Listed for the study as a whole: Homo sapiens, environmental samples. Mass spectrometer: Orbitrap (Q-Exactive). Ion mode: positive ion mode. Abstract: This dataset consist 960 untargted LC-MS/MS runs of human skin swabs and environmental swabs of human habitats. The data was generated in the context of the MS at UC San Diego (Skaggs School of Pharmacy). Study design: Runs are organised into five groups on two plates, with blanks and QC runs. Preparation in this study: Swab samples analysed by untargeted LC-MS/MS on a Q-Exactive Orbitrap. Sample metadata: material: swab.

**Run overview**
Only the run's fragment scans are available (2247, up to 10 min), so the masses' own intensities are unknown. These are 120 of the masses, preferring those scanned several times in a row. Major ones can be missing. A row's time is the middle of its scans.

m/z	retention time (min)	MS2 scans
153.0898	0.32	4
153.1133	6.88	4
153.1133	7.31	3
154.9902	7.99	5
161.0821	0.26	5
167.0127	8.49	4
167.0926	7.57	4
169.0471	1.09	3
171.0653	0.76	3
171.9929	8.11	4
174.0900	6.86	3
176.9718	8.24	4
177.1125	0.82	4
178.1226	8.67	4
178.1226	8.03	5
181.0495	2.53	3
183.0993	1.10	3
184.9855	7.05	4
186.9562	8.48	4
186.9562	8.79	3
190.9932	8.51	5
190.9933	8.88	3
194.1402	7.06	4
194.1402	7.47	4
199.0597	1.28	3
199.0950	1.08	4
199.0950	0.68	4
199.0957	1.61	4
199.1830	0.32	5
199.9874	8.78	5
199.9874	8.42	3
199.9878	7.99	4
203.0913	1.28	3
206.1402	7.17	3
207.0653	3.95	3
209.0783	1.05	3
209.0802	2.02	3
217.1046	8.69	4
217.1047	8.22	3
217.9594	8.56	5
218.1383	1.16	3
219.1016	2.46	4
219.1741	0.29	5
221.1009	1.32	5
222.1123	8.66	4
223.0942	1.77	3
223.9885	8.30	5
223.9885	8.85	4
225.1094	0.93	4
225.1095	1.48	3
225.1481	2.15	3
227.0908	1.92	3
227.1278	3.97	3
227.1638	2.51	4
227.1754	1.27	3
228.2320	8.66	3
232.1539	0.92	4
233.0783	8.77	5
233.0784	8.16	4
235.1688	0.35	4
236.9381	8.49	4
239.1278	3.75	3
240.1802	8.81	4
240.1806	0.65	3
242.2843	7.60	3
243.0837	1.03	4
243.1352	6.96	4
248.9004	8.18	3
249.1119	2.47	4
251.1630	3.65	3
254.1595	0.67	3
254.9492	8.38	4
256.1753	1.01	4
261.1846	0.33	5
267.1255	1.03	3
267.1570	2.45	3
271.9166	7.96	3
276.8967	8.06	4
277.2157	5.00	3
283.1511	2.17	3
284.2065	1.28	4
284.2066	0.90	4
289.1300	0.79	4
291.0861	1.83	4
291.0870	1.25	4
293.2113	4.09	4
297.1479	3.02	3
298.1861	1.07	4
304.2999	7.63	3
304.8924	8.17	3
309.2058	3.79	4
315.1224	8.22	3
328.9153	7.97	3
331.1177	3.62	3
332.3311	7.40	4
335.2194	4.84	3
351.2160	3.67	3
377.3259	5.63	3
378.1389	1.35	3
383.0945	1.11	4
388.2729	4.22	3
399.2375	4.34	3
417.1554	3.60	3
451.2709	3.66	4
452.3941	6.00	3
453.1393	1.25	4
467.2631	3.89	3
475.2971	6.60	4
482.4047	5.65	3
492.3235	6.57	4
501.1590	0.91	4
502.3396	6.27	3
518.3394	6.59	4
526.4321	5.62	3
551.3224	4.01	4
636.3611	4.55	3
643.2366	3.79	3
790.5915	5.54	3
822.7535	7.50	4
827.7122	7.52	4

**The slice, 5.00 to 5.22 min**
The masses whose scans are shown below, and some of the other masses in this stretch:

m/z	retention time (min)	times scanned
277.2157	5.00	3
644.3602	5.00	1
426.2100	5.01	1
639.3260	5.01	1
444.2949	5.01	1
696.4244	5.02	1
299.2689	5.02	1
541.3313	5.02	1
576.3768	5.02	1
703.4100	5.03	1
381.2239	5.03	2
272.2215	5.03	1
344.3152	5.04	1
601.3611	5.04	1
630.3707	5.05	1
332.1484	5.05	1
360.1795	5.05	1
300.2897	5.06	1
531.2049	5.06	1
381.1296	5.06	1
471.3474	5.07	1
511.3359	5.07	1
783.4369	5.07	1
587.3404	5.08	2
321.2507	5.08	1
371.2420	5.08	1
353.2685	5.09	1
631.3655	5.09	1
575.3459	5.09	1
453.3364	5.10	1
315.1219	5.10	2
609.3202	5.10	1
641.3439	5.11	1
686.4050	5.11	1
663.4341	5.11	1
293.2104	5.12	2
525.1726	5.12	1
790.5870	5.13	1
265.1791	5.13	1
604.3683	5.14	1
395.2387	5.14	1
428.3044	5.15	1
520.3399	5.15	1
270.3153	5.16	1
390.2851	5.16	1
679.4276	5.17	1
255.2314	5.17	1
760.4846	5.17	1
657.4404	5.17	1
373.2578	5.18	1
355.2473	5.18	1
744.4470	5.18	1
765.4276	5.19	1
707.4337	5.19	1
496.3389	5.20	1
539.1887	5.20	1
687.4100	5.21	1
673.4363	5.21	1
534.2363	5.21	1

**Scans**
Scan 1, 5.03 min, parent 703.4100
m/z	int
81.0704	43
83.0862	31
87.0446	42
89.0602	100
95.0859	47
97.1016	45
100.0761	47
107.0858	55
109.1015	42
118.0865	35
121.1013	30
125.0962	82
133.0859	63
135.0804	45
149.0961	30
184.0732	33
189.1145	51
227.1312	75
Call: By mass alone: 121.1013 C9H13+, 118.0865 C5H12NO2+, 109.1015 C8H13+, 107.0858 C8H11+, 100.0761 C5H10NO+, 97.1016 C7H13+, 95.0859 C7H11+, 89.0602 C4H9O2+, 87.0446 C4H7O2+, 83.0862 C6H11+, 81.0704 C6H9+. Commonly read as 89.0602 (polyethylene glycol unit), though other structures fit. Formula: undetermined. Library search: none.

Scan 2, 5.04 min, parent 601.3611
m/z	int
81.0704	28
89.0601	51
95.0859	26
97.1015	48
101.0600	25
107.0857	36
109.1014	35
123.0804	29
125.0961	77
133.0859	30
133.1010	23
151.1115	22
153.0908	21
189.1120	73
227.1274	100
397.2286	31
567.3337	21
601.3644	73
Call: By mass alone: 109.1014 C8H13+, 107.0857 C8H11+, 101.0600 C5H9O2+, 97.1015 C7H13+, 95.0859 C7H11+, 89.0601 C4H9O2+, 81.0704 C6H9+. Commonly read as 89.0601 (polyethylene glycol unit), though other structures fit. Formula: undetermined. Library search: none.

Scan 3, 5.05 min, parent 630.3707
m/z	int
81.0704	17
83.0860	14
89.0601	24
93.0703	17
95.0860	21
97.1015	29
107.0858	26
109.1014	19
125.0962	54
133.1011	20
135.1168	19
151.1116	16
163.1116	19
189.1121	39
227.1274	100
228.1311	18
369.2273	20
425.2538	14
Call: By mass alone: 135.1168 C10H15+, 109.1014 C8H13+, 107.0858 C8H11+, 97.1015 C7H13+, 95.0860 C7H11+, 93.0703 C7H9+, 89.0601 C4H9O2+, 83.0860 C6H11+, 81.0704 C6H9+. Commonly read as 89.0601 (polyethylene glycol unit), though other structures fit. Formula: undetermined. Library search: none.

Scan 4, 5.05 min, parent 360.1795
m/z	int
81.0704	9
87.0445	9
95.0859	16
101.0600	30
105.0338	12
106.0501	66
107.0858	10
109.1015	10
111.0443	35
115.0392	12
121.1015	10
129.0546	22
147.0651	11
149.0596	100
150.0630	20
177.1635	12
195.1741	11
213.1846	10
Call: Ion formula probably C20H26NO5+. A better scan would help confirm this. (p = 0.66).
Assigned peaks:
  81.0704: C6H9+
  87.0445: C4H7O2+
  95.0859: C7H11+
  101.0600: C5H9O2+
  105.0338: C7H5O+
  107.0858: C8H11+
  109.1015: C8H13+
  111.0443: C6H7O2+
  115.0392: C5H7O3+
  121.1015: C9H13+
  129.0546: C6H9O3+
  147.0651: C6H11O4+
  149.0596: C9H9O2+
  177.1635: C13H21+

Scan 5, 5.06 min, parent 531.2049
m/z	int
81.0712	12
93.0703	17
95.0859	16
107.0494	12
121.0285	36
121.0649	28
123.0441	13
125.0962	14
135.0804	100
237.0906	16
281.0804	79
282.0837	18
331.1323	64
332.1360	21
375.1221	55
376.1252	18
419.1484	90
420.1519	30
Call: By mass alone: 121.0649 C8H9O+, 107.0494 C7H7O+, 95.0859 C7H11+, 93.0703 C7H9+. Formula: undetermined. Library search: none.

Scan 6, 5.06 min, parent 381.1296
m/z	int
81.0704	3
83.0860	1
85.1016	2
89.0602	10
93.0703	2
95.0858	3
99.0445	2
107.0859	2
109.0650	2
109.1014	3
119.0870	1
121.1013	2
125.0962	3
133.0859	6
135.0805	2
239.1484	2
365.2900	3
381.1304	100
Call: Ion formula probably C20H22NaO6+. A better scan would help confirm this. (p = 0.75).
Assigned peaks:
  81.0704: C6H9+
  83.0860: C6H11+
  85.1016: C6H13+
  89.0602: C4H9O2+
  93.0703: C7H9+
  95.0858: C7H11+
  99.0445: C5H7O2+
  107.0859: C8H11+
  109.0650: C7H9O+
  109.1014: C8H13+
  121.1013: C9H13+
  135.0805: C9H11O+
  381.1304: precursor
Chance of each structure for C20H22O6 [M+Na]+:
  pinoresinol, COc1cc(C2OCC3C(c4ccc(O)c(OC)c4)OCC23)ccc1O (0.18)
  other (0.82)

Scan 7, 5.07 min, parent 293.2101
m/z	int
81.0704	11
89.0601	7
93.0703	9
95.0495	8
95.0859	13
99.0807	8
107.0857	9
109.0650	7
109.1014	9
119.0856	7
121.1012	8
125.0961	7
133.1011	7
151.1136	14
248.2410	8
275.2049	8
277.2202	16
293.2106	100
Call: Composition C18H29O3+; not identified further. (p = 1.00). Likely class: Fatty Acyls.
Assigned peaks:
  81.0704: C6H9+
  93.0703: C7H9+
  95.0495: C6H7O+
  95.0859: C7H11+
  99.0807: C6H11O+
  107.0857: C8H11+
  109.0650: C7H9O+
  109.1014: C8H13+
  119.0856: C9H11+
  121.1012: C9H13+
  293.2106: precursor

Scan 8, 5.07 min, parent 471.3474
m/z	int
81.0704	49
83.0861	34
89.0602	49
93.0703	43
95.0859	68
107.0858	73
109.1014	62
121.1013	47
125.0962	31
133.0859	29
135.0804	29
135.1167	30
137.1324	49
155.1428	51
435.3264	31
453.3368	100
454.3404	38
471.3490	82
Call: C30H47O4+; most likely C30H46O4 as [M+H]+. No structure assigned. (p = 0.81).
Assigned peaks:
  81.0704: C6H9+
  83.0861: C6H11+
  93.0703: C7H9+
  95.0859: C7H11+
  107.0858: C8H11+
  109.1014: C8H13+
  121.1013: C9H13+
  135.0804: C9H11O+
  135.1167: C10H15+
  137.1324: C10H17+
  155.1428: C10H19O+
  435.3264: C30H43O2+ loss of 2 H2O
  453.3368: C30H45O3+ loss of H2O
  471.3490: precursor
Chance of each structure for C30H46O4 [M+H]+:
  CC(C)C(=O)CCC(C)C1CCC2(C)C3=C(C(=O)CC12C)C1(C)CCC(O)C(C)(C)C1CC3=O (0.11)
  11-Keto-beta-boswellic acid, CC1CCC2(C)CCC3(C)C(=CC(=O)C4C5(C)CCC(O)C(C)(C(=O)O)C5CCC43C)C2C1C (0.04)
  other (0.85)

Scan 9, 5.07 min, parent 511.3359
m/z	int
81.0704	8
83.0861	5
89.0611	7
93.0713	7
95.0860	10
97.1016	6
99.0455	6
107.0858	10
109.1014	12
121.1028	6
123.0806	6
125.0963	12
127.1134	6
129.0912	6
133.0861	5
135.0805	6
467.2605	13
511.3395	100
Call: Ion formula probably C30H48NaO5+. (p = 0.62).
Assigned peaks:
  81.0704: C6H9+
  83.0861: C6H11+
  95.0860: C7H11+
  97.1016: C7H13+
  107.0858: C8H11+
  109.1014: C8H13+
  123.0806: C8H11O+
  129.0912: C7H13O2+
  135.0805: C9H11O+
  511.3395: precursor

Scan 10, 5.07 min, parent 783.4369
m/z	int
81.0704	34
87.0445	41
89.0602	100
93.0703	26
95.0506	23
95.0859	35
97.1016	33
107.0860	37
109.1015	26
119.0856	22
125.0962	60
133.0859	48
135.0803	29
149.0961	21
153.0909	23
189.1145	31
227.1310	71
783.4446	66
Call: By mass alone: 119.0856 C9H11+, 109.1015 C8H13+, 107.0860 C8H11+, 97.1016 C7H13+, 95.0859 C7H11+, 93.0703 C7H9+, 89.0602 C4H9O2+, 87.0445 C4H7O2+, 81.0704 C6H9+. Commonly read as 89.0602 (polyethylene glycol unit), though other structures fit. Formula: undetermined. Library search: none.

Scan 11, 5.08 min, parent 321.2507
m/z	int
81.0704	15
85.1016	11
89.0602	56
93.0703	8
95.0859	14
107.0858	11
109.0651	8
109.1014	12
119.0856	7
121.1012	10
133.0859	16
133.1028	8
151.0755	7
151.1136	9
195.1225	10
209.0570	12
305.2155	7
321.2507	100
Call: C17H34N2NaO2+; most likely C17H34N2O2 as [M+Na]+. No structure assigned. This ion alone may not settle the call. (p = 0.84).
Assigned peaks:
  81.0704: C6H9+
  85.1016: C6H13+
  93.0703: C7H9+
  95.0859: C7H11+
  107.0858: C8H11+
  109.0651: C7H9O+
  109.1014: C8H13+
  119.0856: C9H11+
  121.1012: C9H13+
  151.0755: C9H11O2+
  321.2507: precursor

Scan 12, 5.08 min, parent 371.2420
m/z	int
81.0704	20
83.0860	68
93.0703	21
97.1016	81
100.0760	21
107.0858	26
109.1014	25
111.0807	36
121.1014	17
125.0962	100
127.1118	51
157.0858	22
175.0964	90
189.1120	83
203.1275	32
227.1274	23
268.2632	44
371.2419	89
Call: C20H35O6+; most likely C20H34O6 as [M+H]+. No structure assigned. (p = 0.79).
Assigned peaks:
  81.0704: C6H9+
  83.0860: C6H11+
  93.0703: C7H9+
  97.1016: C7H13+
  107.0858: C8H11+
  109.1014: C8H13+
  111.0807: C7H11O+
  121.1014: C9H13+
  127.1118: C8H15O+
  157.0858: C8H13O3+
  175.0964: C8H15O4+
  189.1120: C9H17O4+
  203.1275: C10H19O4+
  227.1274: C12H19O4+
  371.2419: precursor

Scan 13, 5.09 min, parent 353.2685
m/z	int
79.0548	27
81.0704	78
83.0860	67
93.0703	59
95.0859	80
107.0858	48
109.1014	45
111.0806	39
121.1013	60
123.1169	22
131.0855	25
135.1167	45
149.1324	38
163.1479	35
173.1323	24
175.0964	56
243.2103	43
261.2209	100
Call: A weak lead: MG 18:3, C21H36O4, [M+H]+. (p = 0.55).
Assigned peaks:
  79.0548: C6H7+
  81.0704: C6H9+
  83.0860: C6H11+
  93.0703: C7H9+
  95.0859: C7H11+
  107.0858: C8H11+
  109.1014: C8H13+
  111.0806: C7H11O+
  121.1013: C9H13+
  123.1169: C9H15+
  131.0855: C10H11+
  135.1167: C10H15+
  149.1324: C11H17+
  163.1479: C12H19+
  173.1323: C13H17+
  175.0964: C8H15O4+
  243.2103: C18H27+
  261.2209: C18H29O+ loss of C3H8O3

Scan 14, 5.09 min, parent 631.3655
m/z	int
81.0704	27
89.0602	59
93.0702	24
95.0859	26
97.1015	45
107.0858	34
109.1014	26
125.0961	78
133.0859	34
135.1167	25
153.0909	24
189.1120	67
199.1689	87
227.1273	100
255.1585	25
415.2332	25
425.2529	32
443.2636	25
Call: C32H55O12+; most likely C32H54O12 as [M+H]+. No structure assigned. A better scan would help confirm this. (p = 0.72).
Assigned peaks:
  81.0704: C6H9+
  89.0602: C4H9O2+
  93.0702: C7H9+
  95.0859: C7H11+
  97.1015: C7H13+
  107.0858: C8H11+
  109.1014: C8H13+
  135.1167: C10H15+
  153.0909: C9H13O2+
  189.1120: C9H17O4+
  199.1689: C12H23O2+
  227.1273: C12H19O4+
  255.1585: C14H23O4+
  415.2332: C21H35O8+
  425.2529: C23H37O7+
  443.2636: C23H39O8+

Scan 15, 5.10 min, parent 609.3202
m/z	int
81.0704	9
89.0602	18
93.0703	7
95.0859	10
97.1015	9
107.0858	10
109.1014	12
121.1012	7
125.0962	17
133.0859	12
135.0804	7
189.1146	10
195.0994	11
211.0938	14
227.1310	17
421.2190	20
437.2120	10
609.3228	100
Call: By mass alone: 121.1012 C9H13+, 109.1014 C8H13+, 107.0858 C8H11+, 97.1015 C7H13+, 95.0859 C7H11+, 93.0703 C7H9+, 89.0602 C4H9O2+, 81.0704 C6H9+. Commonly read as 89.0602 (polyethylene glycol unit), though other structures fit. Formula: undetermined. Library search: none.

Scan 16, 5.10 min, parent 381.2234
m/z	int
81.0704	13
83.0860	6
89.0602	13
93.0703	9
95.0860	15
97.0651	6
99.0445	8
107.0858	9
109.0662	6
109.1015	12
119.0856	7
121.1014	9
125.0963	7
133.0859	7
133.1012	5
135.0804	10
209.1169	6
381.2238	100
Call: Ion formula probably C19H34NaO6+. This ion alone may not settle the call. (p = 0.83).
Assigned peaks:
  81.0704: C6H9+
  83.0860: C6H11+
  89.0602: C4H9O2+
  93.0703: C7H9+
  95.0860: C7H11+
  97.0651: C6H9O+
  99.0445: C5H7O2+
  107.0858: C8H11+
  109.1015: C8H13+
  119.0856: C9H11+
  121.1014: C9H13+
  135.0804: C9H11O+
  209.1169: C12H17O3+
  381.2238: precursor

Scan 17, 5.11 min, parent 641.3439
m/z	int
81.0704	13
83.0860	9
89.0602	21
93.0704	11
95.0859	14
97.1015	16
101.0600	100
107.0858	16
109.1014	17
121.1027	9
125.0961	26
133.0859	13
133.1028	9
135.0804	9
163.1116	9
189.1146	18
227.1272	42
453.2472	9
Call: By mass alone: 109.1014 C8H13+, 107.0858 C8H11+, 101.0600 C5H9O2+, 97.1015 C7H13+, 95.0859 C7H11+, 93.0704 C7H9+, 89.0602 C4H9O2+, 83.0860 C6H11+, 81.0704 C6H9+. Commonly read as 89.0602 (polyethylene glycol unit), though other structures fit. Candidate ion formulas, none certain: C35H49N2O9+ 0.10. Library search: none.

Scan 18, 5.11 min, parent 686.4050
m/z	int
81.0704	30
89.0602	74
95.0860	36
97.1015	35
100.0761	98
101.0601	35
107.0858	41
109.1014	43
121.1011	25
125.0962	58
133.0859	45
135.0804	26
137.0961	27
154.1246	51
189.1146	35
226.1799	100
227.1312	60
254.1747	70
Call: By mass alone: 121.1011 C9H13+, 109.1014 C8H13+, 107.0858 C8H11+, 101.0601 C5H9O2+, 100.0761 C5H10NO+, 97.1015 C7H13+, 95.0860 C7H11+, 89.0602 C4H9O2+, 81.0704 C6H9+. Commonly read as 89.0602 (polyethylene glycol unit), though other structures fit. Formula: undetermined. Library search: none.

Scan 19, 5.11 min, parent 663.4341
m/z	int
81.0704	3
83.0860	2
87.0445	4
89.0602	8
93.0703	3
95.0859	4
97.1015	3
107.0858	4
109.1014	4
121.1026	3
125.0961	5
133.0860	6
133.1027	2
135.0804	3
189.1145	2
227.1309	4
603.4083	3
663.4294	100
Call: By mass alone: 109.1014 C8H13+, 107.0858 C8H11+, 97.1015 C7H13+, 95.0859 C7H11+, 93.0703 C7H9+, 89.0602 C4H9O2+, 87.0445 C4H7O2+, 83.0860 C6H11+, 81.0704 C6H9+. Commonly read as 89.0602 (polyethylene glycol unit), though other structures fit. Formula: undetermined. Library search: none.

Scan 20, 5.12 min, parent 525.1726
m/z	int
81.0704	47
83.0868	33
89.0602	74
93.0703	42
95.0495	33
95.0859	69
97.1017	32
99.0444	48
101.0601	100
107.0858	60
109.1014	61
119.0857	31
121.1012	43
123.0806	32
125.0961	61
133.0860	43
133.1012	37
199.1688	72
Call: C26H30NaO10+; most likely C26H30O10 as [M+Na]+. No structure assigned. This ion alone may not settle the call. (p = 0.76).
Assigned peaks:
  81.0704: C6H9+
  89.0602: C4H9O2+
  93.0703: C7H9+
  95.0495: C6H7O+
  95.0859: C7H11+
  97.1017: C7H13+
  99.0444: C5H7O2+
  101.0601: C5H9O2+
  107.0858: C8H11+
  109.1014: C8H13+
  119.0857: C9H11+
  121.1012: C9H13+
  123.0806: C8H11O+
  199.1688: C12H23O2+

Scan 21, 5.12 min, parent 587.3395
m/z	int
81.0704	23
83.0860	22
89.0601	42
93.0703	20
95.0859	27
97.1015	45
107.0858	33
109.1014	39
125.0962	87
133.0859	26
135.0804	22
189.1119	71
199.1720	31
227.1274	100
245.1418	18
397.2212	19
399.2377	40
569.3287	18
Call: Ion formula probably C30H51O11+.
Assigned peaks:
  81.0704: C6H9+
  83.0860: C6H11+
  89.0601: C4H9O2+
  93.0703: C7H9+
  95.0859: C7H11+
  97.1015: C7H13+
  107.0858: C8H11+
  109.1014: C8H13+
  135.0804: C9H11O+
  189.1119: C9H17O4+
  227.1274: C12H19O4+
  397.2212: C21H33O7+
  399.2377: C21H35O7+

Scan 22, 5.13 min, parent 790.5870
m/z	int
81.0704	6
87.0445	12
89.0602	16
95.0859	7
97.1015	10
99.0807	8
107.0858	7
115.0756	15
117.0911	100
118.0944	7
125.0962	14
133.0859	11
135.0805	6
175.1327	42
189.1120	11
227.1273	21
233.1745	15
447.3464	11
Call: C39H84NO14+; most likely C39H80O14 as [M+NH4]+. No structure assigned. A better scan would help confirm this. (p = 0.75).
Assigned peaks:
  81.0704: C6H9+
  87.0445: C4H7O2+
  89.0602: C4H9O2+
  95.0859: C7H11+
  97.1015: C7H13+
  99.0807: C6H11O+
  107.0858: C8H11+
  115.0756: C6H11O2+
  117.0911: C6H13O2+
  135.0805: C9H11O+
  175.1327: C9H19O3+
  189.1120: C9H17O4+
  227.1273: C12H19O4+
  233.1745: C12H25O4+
Chance of each structure for C39H80O14 [M+NH4]+:
  CCCCCCCCCCCCCOCCOCCOCCOCCOCCOCCOCCOCCOCCOCCOCCOCCOCCO (0.32)
  CC(C)CCCCCCCCCCOCCOCCOCCOCCOCCOCCOCCOCCOCCOCCOCCOCCOCCO (0.04)
  other (0.64)

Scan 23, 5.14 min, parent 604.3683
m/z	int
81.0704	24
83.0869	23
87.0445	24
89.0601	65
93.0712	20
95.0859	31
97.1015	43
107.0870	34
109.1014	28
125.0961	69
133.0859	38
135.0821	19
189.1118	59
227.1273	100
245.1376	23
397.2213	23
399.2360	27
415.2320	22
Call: Ion formula probably C30H54NO11+.
Assigned peaks:
  81.0704: C6H9+
  87.0445: C4H7O2+
  89.0601: C4H9O2+
  95.0859: C7H11+
  97.1015: C7H13+
  109.1014: C8H13+
  189.1118: C9H17O4+
  227.1273: C12H19O4+
  245.1376: C12H21O5+
  397.2213: C21H33O7+
  415.2320: C21H35O8+

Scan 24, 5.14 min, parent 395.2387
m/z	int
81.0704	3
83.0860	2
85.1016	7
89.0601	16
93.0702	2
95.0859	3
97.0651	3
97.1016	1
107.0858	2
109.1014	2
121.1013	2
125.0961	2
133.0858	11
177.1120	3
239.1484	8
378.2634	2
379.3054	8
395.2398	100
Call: By mass alone: 121.1013 C9H13+, 109.1014 C8H13+, 107.0858 C8H11+, 97.1016 C7H13+, 97.0651 C6H9O+, 95.0859 C7H11+, 93.0702 C7H9+, 89.0601 C4H9O2+, 85.1016 C6H13+, 83.0860 C6H11+, 81.0704 C6H9+. Commonly read as 89.0601 (polyethylene glycol unit), though other structures fit. Formula: undetermined. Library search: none.

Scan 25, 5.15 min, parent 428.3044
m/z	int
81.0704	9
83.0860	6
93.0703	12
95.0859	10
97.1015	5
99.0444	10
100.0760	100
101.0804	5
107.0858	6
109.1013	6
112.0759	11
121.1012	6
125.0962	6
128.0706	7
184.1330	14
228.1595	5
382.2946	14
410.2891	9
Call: By mass alone: 121.1012 C9H13+, 112.0759 C6H10NO+, 109.1013 C8H13+, 107.0858 C8H11+, 100.0760 C5H10NO+, 99.0444 C5H7O2+, 95.0859 C7H11+, 93.0703 C7H9+, 83.0860 C6H11+, 81.0704 C6H9+. Formula: undetermined. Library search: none.

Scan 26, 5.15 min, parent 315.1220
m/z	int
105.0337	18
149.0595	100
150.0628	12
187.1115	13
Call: Likely Diethylene glycol dibenzoate, O=C(OCCOCCOC(=O)c1ccccc1)c1ccccc1 or a close isomer (C18H18O5, [M+H]+). (p = 0.89).
Assigned peaks:
  105.0337: C7H5O+
  149.0595: C9H9O2+
  187.1115: C13H15O+
Chance of each structure for C18H18O5 [M+H]+:
  Diethylene glycol dibenzoate, O=C(OCCOCCOC(=O)c1ccccc1)c1ccccc1 (0.42)
  other (0.58)

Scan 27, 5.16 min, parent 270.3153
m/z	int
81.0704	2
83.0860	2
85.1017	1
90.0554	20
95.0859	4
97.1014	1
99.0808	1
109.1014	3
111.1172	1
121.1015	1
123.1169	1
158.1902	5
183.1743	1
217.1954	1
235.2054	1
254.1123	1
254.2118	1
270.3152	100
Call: Composition C18H40N+; not identified further.

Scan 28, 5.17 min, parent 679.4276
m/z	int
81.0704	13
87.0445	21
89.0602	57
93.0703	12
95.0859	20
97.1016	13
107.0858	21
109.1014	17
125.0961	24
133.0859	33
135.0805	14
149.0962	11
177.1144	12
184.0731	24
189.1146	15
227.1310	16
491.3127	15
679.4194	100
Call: By mass alone: 109.1014 C8H13+, 107.0858 C8H11+, 97.1016 C7H13+, 95.0859 C7H11+, 93.0703 C7H9+, 89.0602 C4H9O2+, 87.0445 C4H7O2+, 81.0704 C6H9+. Commonly read as 89.0602 (polyethylene glycol unit), though other structures fit. Formula: undetermined. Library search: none.

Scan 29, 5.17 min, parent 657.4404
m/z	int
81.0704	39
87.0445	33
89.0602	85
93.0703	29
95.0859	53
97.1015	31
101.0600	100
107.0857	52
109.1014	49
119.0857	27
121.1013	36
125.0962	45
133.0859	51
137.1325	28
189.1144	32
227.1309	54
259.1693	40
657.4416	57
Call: [M+H]+ of C32H64O13; best candidate, uncertain: CCCCCCCCCC(=O)OCCOCCOCCOCCOCCOCCOCCOCCOCCOCCOCCO. A better scan would help confirm this. (p = 0.64).
Assigned peaks:
  81.0704: C6H9+
  87.0445: C4H7O2+
  89.0602: C4H9O2+
  93.0703: C7H9+
  95.0859: C7H11+
  97.1015: C7H13+
  101.0600: C5H9O2+
  107.0857: C8H11+
  109.1014: C8H13+
  119.0857: C9H11+
  121.1013: C9H13+
  137.1325: C10H17+
  259.1693: C17H23O2+
  657.4416: precursor
Chance of each structure for C32H64O13 [M+H]+:
  CCCCCCCCCC(=O)OCCOCCOCCOCCOCCOCCOCCOCCOCCOCCOCCO (0.64)
  other (0.36)

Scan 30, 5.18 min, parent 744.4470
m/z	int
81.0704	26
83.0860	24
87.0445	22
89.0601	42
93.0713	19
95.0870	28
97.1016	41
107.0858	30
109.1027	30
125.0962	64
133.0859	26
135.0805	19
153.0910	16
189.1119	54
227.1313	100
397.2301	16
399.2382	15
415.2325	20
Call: By mass alone: 107.0858 C8H11+, 97.1016 C7H13+, 89.0601 C4H9O2+, 87.0445 C4H7O2+, 83.0860 C6H11+, 81.0704 C6H9+. Commonly read as 89.0601 (polyethylene glycol unit), though other structures fit. Formula: undetermined. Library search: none.

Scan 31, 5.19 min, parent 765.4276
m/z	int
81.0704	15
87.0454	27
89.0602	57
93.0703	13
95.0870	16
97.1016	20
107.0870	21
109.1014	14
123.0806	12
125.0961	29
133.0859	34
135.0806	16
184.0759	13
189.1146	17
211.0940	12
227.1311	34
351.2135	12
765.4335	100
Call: By mass alone: 135.0806 C9H11O+, 123.0806 C8H11O+, 109.1014 C8H13+, 97.1016 C7H13+, 93.0703 C7H9+, 89.0602 C4H9O2+, 81.0704 C6H9+. Commonly read as 89.0602 (polyethylene glycol unit), though other structures fit. Formula: undetermined. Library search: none.

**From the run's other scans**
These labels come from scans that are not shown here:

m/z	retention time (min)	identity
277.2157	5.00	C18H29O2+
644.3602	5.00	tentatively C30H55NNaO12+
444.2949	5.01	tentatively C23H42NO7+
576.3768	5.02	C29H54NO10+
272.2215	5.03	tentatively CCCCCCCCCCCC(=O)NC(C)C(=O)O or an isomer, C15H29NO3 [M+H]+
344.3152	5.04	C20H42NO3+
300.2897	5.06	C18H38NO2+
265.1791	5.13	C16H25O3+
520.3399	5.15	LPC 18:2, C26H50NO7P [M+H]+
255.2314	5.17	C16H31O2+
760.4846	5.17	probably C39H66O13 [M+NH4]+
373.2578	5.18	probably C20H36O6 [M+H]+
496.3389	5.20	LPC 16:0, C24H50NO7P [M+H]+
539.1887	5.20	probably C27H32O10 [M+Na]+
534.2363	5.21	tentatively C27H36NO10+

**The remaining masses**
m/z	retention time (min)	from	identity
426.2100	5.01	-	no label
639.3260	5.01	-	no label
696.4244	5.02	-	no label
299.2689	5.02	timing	probably [M+H]+ of the molecule that gives 321.2507 (C17H34N2O2)
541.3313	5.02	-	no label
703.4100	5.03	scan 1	no label
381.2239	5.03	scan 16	tentatively C19H34NaO6+
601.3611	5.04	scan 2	no label
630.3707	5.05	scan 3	no label
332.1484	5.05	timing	probably [M+NH4]+ of the molecule that gives 315.1219 (likely Diethylene glycol dibenzoate or an isomer), usually a lab contaminant
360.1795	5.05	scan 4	tentatively C20H26NO5+
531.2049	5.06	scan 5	no label
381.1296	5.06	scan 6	tentatively C20H22NaO6+
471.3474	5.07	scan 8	probably C30H46O4 [M+H]+
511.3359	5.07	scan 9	tentatively C30H48NaO5+
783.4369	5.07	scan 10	no label
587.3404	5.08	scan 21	tentatively C30H51O11+
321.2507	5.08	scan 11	probably C17H34N2O2 [M+Na]+
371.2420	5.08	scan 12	probably C20H34O6 [M+H]+
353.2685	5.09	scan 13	tentatively MG 18:3, C21H36O4 [M+H]+
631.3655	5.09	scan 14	probably C32H54O12 [M+H]+
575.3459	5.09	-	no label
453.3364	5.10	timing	probably [M+H-H2O]+ of the molecule that gives 471.3474 (C30H46O4)
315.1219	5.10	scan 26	likely Diethylene glycol dibenzoate or an isomer, C18H18O5 [M+H]+, usually a lab contaminant
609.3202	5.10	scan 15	no label
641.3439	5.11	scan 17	no label
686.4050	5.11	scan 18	no label
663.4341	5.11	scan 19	no label
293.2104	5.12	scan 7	C18H29O3+
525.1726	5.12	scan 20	probably C26H30O10 [M+Na]+
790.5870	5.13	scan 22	probably C39H80O14 [M+NH4]+
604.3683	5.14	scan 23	tentatively C30H54NO11+
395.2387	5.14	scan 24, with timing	probably [M+Na]+ of the molecule that gives 373.2578 (C20H36O6)
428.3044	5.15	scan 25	no label
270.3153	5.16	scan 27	probably C18H40N+
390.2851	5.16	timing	probably [M+NH4]+ of the molecule that gives 373.2578 (C20H36O6)
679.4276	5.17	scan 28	no label
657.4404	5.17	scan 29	tentatively CCCCCCCCCC(=O)OCCOCCOCCOCCOCCOCCOCCOCCOCCOCCOCCO, C32H64O13 [M+H]+, usually a lab contaminant
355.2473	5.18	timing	probably [M+H-H2O]+ of the molecule that gives 373.2578 (C20H36O6)
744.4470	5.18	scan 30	no label
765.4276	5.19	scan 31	no label
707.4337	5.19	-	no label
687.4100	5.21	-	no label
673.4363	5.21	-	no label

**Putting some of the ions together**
- At 5.07 min, 2 masses probably come from one molecule, C30H46O4: 471.3474 [M+H]+ and 453.3364 [M+H-H2O]+.
- At 5.08 min, 2 masses probably come from one molecule, C17H34N2O2: 321.2507 [M+Na]+ and 299.2689 [M+H]+.
- At 5.10 min, 2 masses probably come from one molecule, likely Diethylene glycol dibenzoate or an isomer (C18H18O5), usually a lab contaminant: 315.1219 [M+H]+ and 332.1484 [M+NH4]+.
- At 5.18 min, 4 masses probably come from one molecule, C20H36O6: 373.2578 [M+H]+, 395.2387 [M+Na]+, 390.2851 [M+NH4]+ and 355.2473 [M+H-H2O]+.